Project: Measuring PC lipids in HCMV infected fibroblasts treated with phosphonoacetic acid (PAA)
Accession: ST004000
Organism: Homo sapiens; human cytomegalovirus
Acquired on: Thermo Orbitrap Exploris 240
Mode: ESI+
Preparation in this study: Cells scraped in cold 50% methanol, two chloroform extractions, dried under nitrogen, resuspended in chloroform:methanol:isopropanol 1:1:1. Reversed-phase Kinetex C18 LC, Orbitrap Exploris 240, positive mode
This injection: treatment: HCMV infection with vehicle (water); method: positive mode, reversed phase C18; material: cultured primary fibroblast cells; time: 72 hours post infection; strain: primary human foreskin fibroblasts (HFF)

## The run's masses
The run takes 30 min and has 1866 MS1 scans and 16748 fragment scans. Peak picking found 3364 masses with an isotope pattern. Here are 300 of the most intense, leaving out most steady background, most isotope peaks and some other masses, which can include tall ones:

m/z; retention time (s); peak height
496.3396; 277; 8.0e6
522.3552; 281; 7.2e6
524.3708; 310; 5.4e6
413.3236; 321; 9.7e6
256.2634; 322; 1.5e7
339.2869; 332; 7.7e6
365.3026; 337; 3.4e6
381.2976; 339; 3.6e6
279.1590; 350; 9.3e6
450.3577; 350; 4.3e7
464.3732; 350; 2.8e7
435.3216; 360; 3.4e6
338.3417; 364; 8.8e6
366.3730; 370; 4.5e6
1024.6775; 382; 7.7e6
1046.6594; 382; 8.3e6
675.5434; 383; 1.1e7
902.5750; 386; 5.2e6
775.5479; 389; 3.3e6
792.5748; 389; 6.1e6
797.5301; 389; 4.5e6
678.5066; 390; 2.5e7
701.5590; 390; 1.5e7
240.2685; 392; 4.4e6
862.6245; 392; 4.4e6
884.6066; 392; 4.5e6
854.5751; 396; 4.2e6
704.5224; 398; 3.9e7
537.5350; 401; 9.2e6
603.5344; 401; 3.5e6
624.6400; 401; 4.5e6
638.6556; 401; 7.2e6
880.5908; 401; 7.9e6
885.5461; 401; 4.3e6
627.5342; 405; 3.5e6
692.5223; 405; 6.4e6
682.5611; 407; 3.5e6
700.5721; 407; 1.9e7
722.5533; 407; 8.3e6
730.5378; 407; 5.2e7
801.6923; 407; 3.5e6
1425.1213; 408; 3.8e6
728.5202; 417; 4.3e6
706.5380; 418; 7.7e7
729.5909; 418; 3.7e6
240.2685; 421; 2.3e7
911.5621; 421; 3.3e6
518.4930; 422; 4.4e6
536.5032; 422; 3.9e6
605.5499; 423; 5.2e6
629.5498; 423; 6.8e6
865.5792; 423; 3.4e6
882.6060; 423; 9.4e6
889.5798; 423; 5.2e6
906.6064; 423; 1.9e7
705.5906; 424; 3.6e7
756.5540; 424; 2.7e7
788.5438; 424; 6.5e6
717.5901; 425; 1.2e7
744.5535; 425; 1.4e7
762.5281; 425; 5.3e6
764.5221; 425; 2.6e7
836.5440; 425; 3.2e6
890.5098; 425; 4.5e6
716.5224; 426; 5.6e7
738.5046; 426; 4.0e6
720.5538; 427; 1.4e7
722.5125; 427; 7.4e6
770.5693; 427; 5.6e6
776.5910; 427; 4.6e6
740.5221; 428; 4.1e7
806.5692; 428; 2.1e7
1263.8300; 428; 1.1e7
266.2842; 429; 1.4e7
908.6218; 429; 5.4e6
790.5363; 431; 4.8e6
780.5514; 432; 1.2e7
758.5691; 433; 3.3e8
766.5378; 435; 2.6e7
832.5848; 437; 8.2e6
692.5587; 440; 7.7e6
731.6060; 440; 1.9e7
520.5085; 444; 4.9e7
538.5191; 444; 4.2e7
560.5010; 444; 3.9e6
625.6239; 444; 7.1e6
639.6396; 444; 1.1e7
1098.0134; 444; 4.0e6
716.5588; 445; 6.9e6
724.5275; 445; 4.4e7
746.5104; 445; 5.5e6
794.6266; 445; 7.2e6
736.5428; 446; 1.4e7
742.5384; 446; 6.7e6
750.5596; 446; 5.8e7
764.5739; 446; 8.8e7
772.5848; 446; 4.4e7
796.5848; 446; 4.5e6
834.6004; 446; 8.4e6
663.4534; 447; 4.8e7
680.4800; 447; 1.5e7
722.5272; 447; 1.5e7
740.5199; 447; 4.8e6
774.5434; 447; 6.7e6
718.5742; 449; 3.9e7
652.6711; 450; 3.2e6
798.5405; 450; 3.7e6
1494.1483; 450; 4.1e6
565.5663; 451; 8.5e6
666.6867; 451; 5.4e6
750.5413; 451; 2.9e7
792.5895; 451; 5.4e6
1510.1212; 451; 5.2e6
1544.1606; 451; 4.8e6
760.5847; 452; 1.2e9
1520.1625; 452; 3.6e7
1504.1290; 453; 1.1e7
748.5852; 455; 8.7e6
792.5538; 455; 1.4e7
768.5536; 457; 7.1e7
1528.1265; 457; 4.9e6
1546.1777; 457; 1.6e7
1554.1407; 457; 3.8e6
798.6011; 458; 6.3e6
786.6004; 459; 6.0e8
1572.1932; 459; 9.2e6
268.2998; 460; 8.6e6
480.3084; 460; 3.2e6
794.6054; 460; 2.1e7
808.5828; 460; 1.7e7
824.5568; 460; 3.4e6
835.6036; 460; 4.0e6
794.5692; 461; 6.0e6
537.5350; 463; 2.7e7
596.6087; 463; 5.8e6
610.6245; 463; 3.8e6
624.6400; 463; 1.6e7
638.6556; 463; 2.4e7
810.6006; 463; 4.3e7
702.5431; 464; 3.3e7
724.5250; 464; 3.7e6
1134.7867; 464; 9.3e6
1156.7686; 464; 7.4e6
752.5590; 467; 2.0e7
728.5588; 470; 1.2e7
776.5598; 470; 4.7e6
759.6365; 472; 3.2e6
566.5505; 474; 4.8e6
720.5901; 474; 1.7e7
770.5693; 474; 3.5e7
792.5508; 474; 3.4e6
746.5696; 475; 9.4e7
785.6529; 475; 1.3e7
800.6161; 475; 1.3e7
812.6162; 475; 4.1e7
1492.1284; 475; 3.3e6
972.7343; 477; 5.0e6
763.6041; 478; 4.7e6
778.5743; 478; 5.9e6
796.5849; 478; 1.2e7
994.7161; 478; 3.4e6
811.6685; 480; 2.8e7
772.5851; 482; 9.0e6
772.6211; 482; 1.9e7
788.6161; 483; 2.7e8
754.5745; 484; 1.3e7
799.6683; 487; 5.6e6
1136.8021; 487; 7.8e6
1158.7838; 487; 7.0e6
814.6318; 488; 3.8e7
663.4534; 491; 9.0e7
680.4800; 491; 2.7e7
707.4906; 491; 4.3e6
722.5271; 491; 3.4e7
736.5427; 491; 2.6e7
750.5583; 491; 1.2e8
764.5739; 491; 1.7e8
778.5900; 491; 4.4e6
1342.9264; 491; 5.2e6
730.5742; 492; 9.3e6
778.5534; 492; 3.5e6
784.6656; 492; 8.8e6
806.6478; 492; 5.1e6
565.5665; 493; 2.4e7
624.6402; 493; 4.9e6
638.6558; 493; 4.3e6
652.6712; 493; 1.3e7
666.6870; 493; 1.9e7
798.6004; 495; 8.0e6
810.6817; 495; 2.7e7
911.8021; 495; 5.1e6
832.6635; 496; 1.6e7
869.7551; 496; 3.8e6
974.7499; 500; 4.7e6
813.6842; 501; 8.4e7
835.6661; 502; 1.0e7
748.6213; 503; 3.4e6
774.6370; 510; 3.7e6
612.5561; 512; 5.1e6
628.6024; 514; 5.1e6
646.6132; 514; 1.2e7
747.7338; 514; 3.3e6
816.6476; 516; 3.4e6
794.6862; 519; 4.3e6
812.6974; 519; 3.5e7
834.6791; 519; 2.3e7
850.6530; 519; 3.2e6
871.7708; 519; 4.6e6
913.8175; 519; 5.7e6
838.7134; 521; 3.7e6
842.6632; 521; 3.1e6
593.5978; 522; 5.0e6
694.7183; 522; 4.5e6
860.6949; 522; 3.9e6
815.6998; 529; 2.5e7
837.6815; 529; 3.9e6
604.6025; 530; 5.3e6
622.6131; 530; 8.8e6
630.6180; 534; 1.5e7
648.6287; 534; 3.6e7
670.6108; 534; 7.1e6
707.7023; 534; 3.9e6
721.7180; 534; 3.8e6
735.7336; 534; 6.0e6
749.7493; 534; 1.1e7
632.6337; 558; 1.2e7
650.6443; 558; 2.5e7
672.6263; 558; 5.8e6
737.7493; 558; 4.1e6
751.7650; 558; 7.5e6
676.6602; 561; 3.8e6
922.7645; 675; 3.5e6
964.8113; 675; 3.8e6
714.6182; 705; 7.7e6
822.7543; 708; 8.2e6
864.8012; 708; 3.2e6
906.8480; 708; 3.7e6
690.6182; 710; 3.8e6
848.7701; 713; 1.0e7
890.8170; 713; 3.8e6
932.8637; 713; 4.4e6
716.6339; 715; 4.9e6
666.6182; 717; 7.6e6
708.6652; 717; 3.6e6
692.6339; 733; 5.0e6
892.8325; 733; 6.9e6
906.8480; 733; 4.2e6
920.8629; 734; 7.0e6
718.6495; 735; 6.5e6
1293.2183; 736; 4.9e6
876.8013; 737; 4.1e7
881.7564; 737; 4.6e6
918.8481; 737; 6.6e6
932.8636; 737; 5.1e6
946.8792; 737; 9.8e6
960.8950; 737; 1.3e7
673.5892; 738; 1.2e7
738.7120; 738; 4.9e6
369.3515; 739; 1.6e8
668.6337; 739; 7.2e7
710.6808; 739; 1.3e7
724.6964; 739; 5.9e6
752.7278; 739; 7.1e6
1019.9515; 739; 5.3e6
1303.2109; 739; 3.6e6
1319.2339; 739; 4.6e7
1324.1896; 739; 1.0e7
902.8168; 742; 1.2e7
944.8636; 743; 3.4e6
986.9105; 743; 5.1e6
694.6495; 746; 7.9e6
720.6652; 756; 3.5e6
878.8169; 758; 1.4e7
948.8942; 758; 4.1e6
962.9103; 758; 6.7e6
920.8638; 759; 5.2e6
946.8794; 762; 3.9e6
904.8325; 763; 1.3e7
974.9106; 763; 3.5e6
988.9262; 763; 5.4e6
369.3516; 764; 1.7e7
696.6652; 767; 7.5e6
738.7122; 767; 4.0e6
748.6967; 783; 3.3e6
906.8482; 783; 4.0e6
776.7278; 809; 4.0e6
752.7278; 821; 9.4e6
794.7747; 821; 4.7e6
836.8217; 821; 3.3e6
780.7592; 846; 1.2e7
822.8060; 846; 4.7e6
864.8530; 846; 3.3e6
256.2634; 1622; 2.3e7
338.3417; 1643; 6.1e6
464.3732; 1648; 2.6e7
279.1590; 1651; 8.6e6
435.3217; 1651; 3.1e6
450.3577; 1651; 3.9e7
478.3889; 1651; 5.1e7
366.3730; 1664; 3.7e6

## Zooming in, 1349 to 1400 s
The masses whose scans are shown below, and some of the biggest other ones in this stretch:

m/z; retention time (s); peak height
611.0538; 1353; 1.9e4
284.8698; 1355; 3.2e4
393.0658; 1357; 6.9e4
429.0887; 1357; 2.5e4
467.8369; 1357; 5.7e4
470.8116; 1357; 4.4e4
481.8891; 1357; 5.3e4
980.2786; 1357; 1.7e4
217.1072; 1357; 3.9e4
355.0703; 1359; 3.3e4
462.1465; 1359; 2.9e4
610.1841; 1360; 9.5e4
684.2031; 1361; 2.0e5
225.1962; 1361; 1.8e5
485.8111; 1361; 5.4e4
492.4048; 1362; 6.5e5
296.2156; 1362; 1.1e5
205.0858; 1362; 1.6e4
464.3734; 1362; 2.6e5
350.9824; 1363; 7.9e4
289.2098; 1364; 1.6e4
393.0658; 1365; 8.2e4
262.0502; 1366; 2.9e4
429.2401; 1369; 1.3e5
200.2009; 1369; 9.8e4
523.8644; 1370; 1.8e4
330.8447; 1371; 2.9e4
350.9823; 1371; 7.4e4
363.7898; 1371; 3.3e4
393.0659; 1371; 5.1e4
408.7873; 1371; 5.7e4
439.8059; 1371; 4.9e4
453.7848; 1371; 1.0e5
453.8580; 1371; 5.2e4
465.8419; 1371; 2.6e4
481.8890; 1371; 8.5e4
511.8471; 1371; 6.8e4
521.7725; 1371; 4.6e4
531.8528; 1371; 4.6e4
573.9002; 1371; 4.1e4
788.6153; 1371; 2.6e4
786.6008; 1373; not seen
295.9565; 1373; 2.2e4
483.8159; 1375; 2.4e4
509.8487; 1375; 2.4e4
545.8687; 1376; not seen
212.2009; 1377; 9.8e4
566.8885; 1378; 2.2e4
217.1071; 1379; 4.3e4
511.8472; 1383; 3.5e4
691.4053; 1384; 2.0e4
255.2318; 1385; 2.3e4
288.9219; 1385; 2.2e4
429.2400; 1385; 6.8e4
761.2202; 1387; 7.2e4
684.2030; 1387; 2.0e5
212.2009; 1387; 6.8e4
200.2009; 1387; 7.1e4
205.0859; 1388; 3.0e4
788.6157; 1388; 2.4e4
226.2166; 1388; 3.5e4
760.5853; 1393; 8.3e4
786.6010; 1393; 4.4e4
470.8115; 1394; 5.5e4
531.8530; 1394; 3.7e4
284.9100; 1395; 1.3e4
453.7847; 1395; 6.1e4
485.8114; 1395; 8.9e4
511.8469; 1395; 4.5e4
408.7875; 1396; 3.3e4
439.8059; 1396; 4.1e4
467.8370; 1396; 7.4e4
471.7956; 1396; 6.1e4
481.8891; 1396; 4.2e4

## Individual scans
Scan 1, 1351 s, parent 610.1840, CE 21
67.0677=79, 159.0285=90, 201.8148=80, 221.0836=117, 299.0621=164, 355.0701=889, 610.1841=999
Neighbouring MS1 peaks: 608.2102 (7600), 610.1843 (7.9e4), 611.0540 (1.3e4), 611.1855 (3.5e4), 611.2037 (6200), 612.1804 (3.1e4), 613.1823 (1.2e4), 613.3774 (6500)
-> Likely siloxane background ion. (p = 0.95)

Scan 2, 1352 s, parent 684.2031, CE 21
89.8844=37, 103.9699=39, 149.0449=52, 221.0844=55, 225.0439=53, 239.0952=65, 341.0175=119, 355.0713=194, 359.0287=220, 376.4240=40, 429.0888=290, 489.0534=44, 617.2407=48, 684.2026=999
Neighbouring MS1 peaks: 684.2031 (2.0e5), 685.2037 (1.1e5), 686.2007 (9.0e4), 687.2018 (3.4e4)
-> Likely siloxane background ion. (p = 0.95)

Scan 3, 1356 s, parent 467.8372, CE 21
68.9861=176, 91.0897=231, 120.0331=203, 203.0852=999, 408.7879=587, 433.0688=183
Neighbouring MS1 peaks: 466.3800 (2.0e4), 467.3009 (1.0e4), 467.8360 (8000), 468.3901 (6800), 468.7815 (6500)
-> Likely inorganic or metal-containing ion. This scan alone may not settle the call. (p = 0.78) The spectrum may be mixed.

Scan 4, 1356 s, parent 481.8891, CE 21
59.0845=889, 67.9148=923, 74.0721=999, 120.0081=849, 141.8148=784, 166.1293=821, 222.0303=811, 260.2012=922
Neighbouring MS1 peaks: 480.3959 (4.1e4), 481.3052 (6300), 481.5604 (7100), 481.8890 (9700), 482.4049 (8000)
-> Likely inorganic or metal-containing ion. This scan alone may not settle the call. (p = 0.78) The spectrum may be mixed.

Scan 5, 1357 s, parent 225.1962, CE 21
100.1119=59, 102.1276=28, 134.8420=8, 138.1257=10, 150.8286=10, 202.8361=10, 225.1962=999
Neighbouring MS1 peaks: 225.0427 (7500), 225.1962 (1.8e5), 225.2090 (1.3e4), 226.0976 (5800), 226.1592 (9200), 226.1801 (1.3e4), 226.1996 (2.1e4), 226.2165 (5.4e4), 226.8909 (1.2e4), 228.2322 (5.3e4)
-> C13H25N2O+; most likely C13H24N2O as [M+H]+. No structure assigned. (p = 0.74).
Structure candidates for C13H24N2O [M+H]+, most likely first:
Dicyclohexylurea, O=C(NC1CCCCC1)NC1CCCCC1: 38%
not listed: 62%
Peak formulas, by exact mass:
m/z 225.1962 C13H25N2O+ precursor
m/z 102.1276 C6H16N+ loss of C7H9NO
m/z 100.1119 C6H14N+ loss of C7H11NO

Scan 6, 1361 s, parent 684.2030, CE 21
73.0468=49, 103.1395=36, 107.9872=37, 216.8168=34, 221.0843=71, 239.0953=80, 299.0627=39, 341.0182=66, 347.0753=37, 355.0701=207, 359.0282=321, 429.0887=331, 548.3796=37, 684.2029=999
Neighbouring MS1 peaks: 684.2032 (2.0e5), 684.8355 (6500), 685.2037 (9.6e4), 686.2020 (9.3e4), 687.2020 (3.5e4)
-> Likely siloxane background ion. (p = 0.95)

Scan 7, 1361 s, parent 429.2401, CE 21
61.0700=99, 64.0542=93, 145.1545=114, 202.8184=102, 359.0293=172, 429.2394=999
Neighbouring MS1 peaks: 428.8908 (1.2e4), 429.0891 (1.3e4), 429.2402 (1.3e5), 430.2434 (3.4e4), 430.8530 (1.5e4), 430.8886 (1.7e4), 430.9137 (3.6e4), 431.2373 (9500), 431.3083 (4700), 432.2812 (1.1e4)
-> Likely siloxane background ion. This scan alone may not settle the call. (p = 0.93)

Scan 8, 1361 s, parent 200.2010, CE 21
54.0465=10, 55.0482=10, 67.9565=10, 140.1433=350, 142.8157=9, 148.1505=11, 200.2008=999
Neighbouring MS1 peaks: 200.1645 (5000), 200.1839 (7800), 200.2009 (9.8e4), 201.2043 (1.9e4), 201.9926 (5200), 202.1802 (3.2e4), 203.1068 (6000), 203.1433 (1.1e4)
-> C12H26NO+; most likely C12H25NO as [M+H]+. No structure assigned. (p = 0.74).
Peak formulas, by exact mass:
m/z 200.2008 C12H26NO+ precursor
m/z 140.1433 C9H18N+ loss of C3H8O

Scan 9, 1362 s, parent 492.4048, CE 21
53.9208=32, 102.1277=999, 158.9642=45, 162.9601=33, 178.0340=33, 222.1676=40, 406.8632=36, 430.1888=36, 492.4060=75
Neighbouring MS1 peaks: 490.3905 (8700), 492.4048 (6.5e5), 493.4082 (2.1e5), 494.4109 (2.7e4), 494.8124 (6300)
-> [M+H]+ of C30H53NO4; a weak lead is CCCCCCNC(=O)CCC(C)C1CCC2C3C(O)CC4CC(O)CCC4(C)C3CC(O)C12C or something close to it. This scan alone may not settle the call. (p = 0.67).
Structure candidates for C30H53NO4 [M+H]+, most likely first:
CCCCCCNC(=O)CCC(C)C1CCC2C3C(O)CC4CC(O)CCC4(C)C3CC(O)C12C: 36%
CCCCCCNC(=O)CCC(C)C1CCC2C3C(O)C(O)C4CC(O)CCC4(C)C3CCC12C (in silico): 5%
not listed: 59%
Peak formulas, by exact mass:
m/z 492.4060 C30H54NO4+ precursor
m/z 102.1277 C6H16N+

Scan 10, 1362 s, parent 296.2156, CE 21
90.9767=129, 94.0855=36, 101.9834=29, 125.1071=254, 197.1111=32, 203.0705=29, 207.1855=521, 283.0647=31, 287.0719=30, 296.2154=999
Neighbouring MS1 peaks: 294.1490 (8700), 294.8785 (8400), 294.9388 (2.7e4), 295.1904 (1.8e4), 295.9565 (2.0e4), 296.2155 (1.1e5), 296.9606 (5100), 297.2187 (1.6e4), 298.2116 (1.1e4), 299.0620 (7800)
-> Candidate ion formulas, none certain: C16H30N3S+ 0.77. If right, neutral C16H29N3S, [M+H]+. Under C16H30N3S+: peaks explained: 207.1855 C13H23N2+, 197.1111 C10H17N2S+, 125.1071 C7H13N2+.

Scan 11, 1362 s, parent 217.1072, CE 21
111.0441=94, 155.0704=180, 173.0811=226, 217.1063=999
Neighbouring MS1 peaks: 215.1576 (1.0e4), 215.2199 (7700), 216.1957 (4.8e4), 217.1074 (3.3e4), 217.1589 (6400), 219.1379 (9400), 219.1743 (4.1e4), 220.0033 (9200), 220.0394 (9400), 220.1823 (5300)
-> Ion formula probably C10H17O5+. The call may need more than this one scan. (p = 0.78).
Structure candidates, most likely first:
bis(2-hydroxyethyl) hexanedioate, O=C(CCCCC(=O)OCCO)OCCO as [M+H-H2O]+: 10%
Lactone G (AA-DEG), O=C1CCCCC(=O)OCCOCCO1 as [M+H]+: 10%
6-[2-(2-hydroxyethoxy)ethoxy]-6-oxohexanoic acid, O=C(O)CCCCC(=O)OCCOCCO as [M+H-H2O]+: 7%
not listed: 73%
Peak formulas, by exact mass:
m/z 217.1063 C10H17O5+ precursor
m/z 173.0811 C8H13O4+ loss of C2H4O
m/z 155.0704 C8H11O3+ loss of C2H6O2
m/z 111.0441 C6H7O2+ loss of C4H10O3

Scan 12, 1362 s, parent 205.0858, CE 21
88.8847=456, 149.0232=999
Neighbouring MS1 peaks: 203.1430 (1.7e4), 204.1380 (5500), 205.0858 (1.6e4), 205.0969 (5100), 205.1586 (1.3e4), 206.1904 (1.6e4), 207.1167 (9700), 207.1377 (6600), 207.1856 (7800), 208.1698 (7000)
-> Composition C12H13O3+; not identified further. This scan alone may not settle the call. (p = 0.98) The spectrum may be mixed.
Peak formulas, by exact mass:
m/z 149.0232 C8H5O3+ loss of C4H8

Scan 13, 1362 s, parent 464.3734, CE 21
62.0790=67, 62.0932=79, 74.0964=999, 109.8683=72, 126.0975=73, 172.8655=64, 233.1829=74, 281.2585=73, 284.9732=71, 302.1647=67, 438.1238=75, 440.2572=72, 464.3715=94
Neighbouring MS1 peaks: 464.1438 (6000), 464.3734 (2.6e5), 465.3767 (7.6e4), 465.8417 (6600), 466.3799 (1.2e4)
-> Ion formula probably C28H50NO4+. This scan alone may not settle the call. (p = 0.87).
Peak formulas, by exact mass:
m/z 464.3715 C28H50NO4+ precursor
m/z 74.0964 C4H12N+

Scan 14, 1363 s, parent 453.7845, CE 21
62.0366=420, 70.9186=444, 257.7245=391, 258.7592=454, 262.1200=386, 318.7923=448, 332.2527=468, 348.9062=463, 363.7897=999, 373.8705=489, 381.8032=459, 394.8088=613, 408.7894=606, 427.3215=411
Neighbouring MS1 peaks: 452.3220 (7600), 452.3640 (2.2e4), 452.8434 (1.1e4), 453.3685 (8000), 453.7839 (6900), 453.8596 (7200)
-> Likely inorganic or metal-containing ion. (p = 0.65) The spectrum may be mixed.

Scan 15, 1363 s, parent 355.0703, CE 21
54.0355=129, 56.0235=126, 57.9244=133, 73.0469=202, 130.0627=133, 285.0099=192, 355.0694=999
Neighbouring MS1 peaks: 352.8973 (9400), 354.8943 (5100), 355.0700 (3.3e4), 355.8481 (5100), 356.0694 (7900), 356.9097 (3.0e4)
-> Likely siloxane background ion. This scan alone may not settle the call. (p = 0.93)

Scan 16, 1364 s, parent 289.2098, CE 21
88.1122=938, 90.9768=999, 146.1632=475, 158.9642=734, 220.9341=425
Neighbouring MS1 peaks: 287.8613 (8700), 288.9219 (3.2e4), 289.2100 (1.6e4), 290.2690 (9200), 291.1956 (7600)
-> Likely inorganic or metal-containing ion. This scan alone may not settle the call. (p = 0.78) The spectrum may be mixed.

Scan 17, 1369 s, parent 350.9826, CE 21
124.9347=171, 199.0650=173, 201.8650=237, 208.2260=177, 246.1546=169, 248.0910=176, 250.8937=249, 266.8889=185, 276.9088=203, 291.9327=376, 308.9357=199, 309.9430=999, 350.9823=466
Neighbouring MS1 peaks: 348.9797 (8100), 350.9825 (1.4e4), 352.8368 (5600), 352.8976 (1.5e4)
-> Likely inorganic or metal-containing ion. (p = 0.65)

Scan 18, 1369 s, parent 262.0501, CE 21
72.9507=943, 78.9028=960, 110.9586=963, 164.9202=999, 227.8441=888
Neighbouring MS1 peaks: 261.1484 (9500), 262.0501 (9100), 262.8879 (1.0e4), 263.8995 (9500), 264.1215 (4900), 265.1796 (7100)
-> Likely inorganic or metal-containing ion. (p = 0.65)

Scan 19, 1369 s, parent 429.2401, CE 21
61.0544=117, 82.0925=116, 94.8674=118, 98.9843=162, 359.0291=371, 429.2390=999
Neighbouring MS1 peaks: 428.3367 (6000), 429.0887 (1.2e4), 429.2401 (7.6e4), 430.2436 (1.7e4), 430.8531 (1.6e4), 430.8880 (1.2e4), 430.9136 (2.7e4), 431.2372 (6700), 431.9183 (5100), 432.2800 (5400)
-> Likely siloxane background ion. This scan alone may not settle the call. (p = 0.93)

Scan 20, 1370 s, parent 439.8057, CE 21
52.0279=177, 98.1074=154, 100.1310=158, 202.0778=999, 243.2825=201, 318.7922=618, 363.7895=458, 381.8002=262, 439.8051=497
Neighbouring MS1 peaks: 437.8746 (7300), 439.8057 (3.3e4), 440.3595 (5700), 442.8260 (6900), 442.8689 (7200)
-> Likely inorganic or metal-containing ion. (p = 0.80)

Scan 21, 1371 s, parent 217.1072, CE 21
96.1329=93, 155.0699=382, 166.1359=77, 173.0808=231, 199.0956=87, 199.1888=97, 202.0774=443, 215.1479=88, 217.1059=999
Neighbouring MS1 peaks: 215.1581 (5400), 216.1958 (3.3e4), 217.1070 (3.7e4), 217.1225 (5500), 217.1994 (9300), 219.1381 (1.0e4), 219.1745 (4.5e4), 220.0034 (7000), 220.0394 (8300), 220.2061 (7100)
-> Mass differences fit H2O to 199.0956.

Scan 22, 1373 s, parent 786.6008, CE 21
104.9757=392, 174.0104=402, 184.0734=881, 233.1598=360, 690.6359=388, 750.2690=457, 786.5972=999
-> PC 36:2, C44H84NO8P, [M+H]+; phosphatidylcholine by its class-specific fragments.
Peak formulas, by exact mass:
m/z 786.5972 C44H85NO8P+ precursor
m/z 184.0734 C5H15NO4P+

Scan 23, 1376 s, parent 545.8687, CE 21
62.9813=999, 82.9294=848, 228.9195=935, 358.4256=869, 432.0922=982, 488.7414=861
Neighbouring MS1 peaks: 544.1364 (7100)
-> Likely inorganic or metal-containing ion. (p = 0.65)

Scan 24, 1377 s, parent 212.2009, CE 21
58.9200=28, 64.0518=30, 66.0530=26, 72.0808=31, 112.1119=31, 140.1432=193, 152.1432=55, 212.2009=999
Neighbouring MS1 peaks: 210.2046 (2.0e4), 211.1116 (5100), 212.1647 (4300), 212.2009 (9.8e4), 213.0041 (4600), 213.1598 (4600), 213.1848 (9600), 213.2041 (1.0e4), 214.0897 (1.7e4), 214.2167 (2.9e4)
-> Composition C13H26NO+; not identified further. (p = 0.98).
Peak formulas, by exact mass:
m/z 212.2009 C13H26NO+ precursor
m/z 152.1432 C10H18N+ loss of C3H8O
m/z 140.1432 C9H18N+ loss of C4H8O
m/z 112.1119 C7H14N+ loss of C6H12O
m/z 72.0808 C4H10N+ loss of C9H16O

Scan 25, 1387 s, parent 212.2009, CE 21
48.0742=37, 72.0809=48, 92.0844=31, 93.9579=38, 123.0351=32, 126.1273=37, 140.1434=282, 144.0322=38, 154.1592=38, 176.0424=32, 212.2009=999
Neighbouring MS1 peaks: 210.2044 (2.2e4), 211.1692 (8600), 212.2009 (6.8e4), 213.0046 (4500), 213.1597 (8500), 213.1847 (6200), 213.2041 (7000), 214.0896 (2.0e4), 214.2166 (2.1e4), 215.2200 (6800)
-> Composition C13H26NO+; not identified further. (p = 0.93).
Peak formulas, by exact mass:
m/z 212.2009 C13H26NO+ precursor
m/z 154.1592 C10H20N+ loss of C3H6O
m/z 140.1434 C9H18N+ loss of C4H8O
m/z 126.1273 C8H16N+ loss of C5H10O
m/z 72.0809 C4H10N+ loss of C9H16O

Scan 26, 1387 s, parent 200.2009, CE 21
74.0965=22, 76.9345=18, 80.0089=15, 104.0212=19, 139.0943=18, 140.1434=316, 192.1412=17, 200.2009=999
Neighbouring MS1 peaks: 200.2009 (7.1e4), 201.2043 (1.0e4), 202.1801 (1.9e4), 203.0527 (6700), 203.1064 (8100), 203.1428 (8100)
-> Composition C12H26NO+; not identified further. (p = 1.00).
Peak formulas, by exact mass:
m/z 200.2009 C12H26NO+ precursor
m/z 140.1434 C9H18N+ loss of C3H8O
m/z 74.0965 C4H12N+ loss of C8H14O

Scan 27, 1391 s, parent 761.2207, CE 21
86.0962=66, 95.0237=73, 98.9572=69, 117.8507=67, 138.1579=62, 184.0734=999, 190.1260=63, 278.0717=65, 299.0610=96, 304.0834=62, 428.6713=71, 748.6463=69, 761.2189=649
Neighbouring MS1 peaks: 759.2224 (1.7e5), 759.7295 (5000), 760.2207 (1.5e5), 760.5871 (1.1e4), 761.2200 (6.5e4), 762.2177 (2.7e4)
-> No annotation.

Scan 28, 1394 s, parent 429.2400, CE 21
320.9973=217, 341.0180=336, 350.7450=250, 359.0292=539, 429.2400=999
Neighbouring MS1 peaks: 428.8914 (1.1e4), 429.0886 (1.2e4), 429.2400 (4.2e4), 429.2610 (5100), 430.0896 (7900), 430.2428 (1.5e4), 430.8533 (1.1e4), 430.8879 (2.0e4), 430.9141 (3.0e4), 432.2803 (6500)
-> Likely siloxane background ion. This scan alone may not settle the call. (p = 0.93)

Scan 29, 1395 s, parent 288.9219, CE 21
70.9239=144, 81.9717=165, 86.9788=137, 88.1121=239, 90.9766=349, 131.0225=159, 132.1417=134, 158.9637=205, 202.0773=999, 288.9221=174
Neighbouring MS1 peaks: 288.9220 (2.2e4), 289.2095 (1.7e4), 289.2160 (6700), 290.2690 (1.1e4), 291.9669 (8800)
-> Likely inorganic or metal-containing ion. This scan alone may not settle the call. (p = 0.78) The spectrum may be mixed.

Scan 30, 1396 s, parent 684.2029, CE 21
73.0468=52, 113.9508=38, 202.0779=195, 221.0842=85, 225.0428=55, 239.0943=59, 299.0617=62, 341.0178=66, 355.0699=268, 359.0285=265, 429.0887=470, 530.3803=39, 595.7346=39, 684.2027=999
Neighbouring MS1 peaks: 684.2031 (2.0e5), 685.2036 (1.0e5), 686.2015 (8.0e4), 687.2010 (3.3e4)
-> Likely siloxane background ion. (p = 0.95)

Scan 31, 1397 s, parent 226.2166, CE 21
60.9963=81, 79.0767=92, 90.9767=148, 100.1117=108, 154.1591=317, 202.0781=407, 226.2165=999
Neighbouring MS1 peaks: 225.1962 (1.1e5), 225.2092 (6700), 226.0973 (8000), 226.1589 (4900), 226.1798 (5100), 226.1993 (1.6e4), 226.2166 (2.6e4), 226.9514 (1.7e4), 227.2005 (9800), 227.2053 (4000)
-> Ion formula probably C14H28NO+. The spectrum may be mixed.

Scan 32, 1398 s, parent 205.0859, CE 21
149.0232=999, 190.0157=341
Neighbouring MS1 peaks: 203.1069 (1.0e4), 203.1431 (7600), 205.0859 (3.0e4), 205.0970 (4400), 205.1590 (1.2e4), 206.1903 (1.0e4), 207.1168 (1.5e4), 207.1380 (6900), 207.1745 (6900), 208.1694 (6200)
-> Composition C12H13O3+; not identified further. This scan alone may not settle the call. (p = 0.90).
Structure candidates for C12H14O4 [M+H-H2O]+, most likely first:
Monobutyl phthalate, CCCCOC(=O)c1ccccc1C(=O)O: 24%
Diethyl phthalate, CCOC(=O)c1ccccc1C(=O)OCC: 5%
not listed: 71%
Peak formulas, by exact mass:
m/z 149.0232 C8H5O3+ loss of C4H8

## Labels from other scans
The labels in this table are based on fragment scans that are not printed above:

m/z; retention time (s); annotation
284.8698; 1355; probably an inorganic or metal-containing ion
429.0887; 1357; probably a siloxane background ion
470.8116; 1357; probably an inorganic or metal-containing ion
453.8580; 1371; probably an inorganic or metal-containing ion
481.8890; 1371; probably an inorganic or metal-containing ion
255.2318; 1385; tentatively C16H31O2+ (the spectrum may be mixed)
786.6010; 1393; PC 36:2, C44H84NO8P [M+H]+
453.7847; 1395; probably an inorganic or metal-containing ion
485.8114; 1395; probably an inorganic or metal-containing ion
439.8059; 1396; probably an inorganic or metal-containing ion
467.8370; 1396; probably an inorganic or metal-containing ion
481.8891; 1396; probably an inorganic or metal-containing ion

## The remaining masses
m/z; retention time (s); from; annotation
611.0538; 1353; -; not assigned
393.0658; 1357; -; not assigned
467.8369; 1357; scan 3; probably an inorganic or metal-containing ion
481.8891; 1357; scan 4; probably an inorganic or metal-containing ion
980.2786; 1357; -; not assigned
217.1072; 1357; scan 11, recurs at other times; tentatively C10H17O5+ (perhaps background, or a peak's tail)
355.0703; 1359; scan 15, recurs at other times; probably a siloxane background ion (perhaps background, or a peak's tail)
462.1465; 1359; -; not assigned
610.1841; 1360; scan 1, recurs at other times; probably a siloxane background ion (perhaps background, or a peak's tail)
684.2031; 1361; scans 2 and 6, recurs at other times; probably a siloxane background ion (perhaps background, or a peak's tail)
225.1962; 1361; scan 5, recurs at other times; probably C13H24N2O [M+H]+ (perhaps background, or a peak's tail)
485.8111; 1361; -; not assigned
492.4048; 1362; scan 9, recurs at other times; tentatively CCCCCCNC(=O)CCC(C)C1CCC2C3C(O)CC4CC(O)CCC4(C)C3CC(O)C12C or an isomer, C30H53NO4 [M+H]+ (perhaps background, or a peak's tail)
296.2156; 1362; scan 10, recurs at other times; not assigned (perhaps background, or a peak's tail)
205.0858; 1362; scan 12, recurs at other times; probably C12H13O3+ (the spectrum may be mixed) (perhaps background, or a peak's tail)
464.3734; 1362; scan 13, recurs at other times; tentatively C28H50NO4+ (perhaps background, or a peak's tail)
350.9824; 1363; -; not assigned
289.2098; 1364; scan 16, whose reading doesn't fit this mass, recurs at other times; not assigned (perhaps background, or a peak's tail)
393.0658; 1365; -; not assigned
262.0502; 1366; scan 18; probably an inorganic or metal-containing ion
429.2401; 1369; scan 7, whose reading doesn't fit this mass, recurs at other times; not assigned (perhaps background, or a peak's tail)
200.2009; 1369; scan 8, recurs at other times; probably C12H25NO [M+H]+ (perhaps background, or a peak's tail)
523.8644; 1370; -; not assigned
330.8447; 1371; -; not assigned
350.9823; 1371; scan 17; probably an inorganic or metal-containing ion
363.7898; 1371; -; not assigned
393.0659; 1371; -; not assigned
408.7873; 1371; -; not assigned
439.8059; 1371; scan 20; probably an inorganic or metal-containing ion
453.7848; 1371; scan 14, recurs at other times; probably an inorganic or metal-containing ion (perhaps background, or a peak's tail)
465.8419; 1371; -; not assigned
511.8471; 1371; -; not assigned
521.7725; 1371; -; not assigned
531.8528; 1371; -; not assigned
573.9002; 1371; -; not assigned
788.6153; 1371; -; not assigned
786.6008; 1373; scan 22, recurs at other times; PC 36:2, C44H84NO8P [M+H]+ (not in the survey scan, so doubtful) (perhaps background, or a peak's tail)
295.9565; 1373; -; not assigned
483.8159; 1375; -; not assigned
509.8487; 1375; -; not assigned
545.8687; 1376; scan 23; probably an inorganic or metal-containing ion (not in the survey scan, so doubtful)
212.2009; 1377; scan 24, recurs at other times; C13H26NO+ (perhaps background, or a peak's tail)
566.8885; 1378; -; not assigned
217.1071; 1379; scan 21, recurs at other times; not assigned (perhaps background, or a peak's tail)
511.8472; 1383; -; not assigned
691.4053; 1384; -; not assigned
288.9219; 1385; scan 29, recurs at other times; probably an inorganic or metal-containing ion (perhaps background, or a peak's tail)
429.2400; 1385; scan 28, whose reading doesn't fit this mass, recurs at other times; not assigned (perhaps background, or a peak's tail)
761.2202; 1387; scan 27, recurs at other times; not assigned (perhaps background, or a peak's tail)
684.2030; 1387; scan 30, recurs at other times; probably a siloxane background ion (perhaps background, or a peak's tail)
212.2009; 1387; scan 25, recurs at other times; C13H26NO+ (perhaps background, or a peak's tail)
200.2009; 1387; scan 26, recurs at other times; C12H26NO+ (perhaps background, or a peak's tail)
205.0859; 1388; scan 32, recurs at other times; probably C12H13O3+ (perhaps background, or a peak's tail)
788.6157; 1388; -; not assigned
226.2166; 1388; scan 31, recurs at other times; tentatively C14H28NO+ (the spectrum may be mixed) (perhaps background, or a peak's tail)
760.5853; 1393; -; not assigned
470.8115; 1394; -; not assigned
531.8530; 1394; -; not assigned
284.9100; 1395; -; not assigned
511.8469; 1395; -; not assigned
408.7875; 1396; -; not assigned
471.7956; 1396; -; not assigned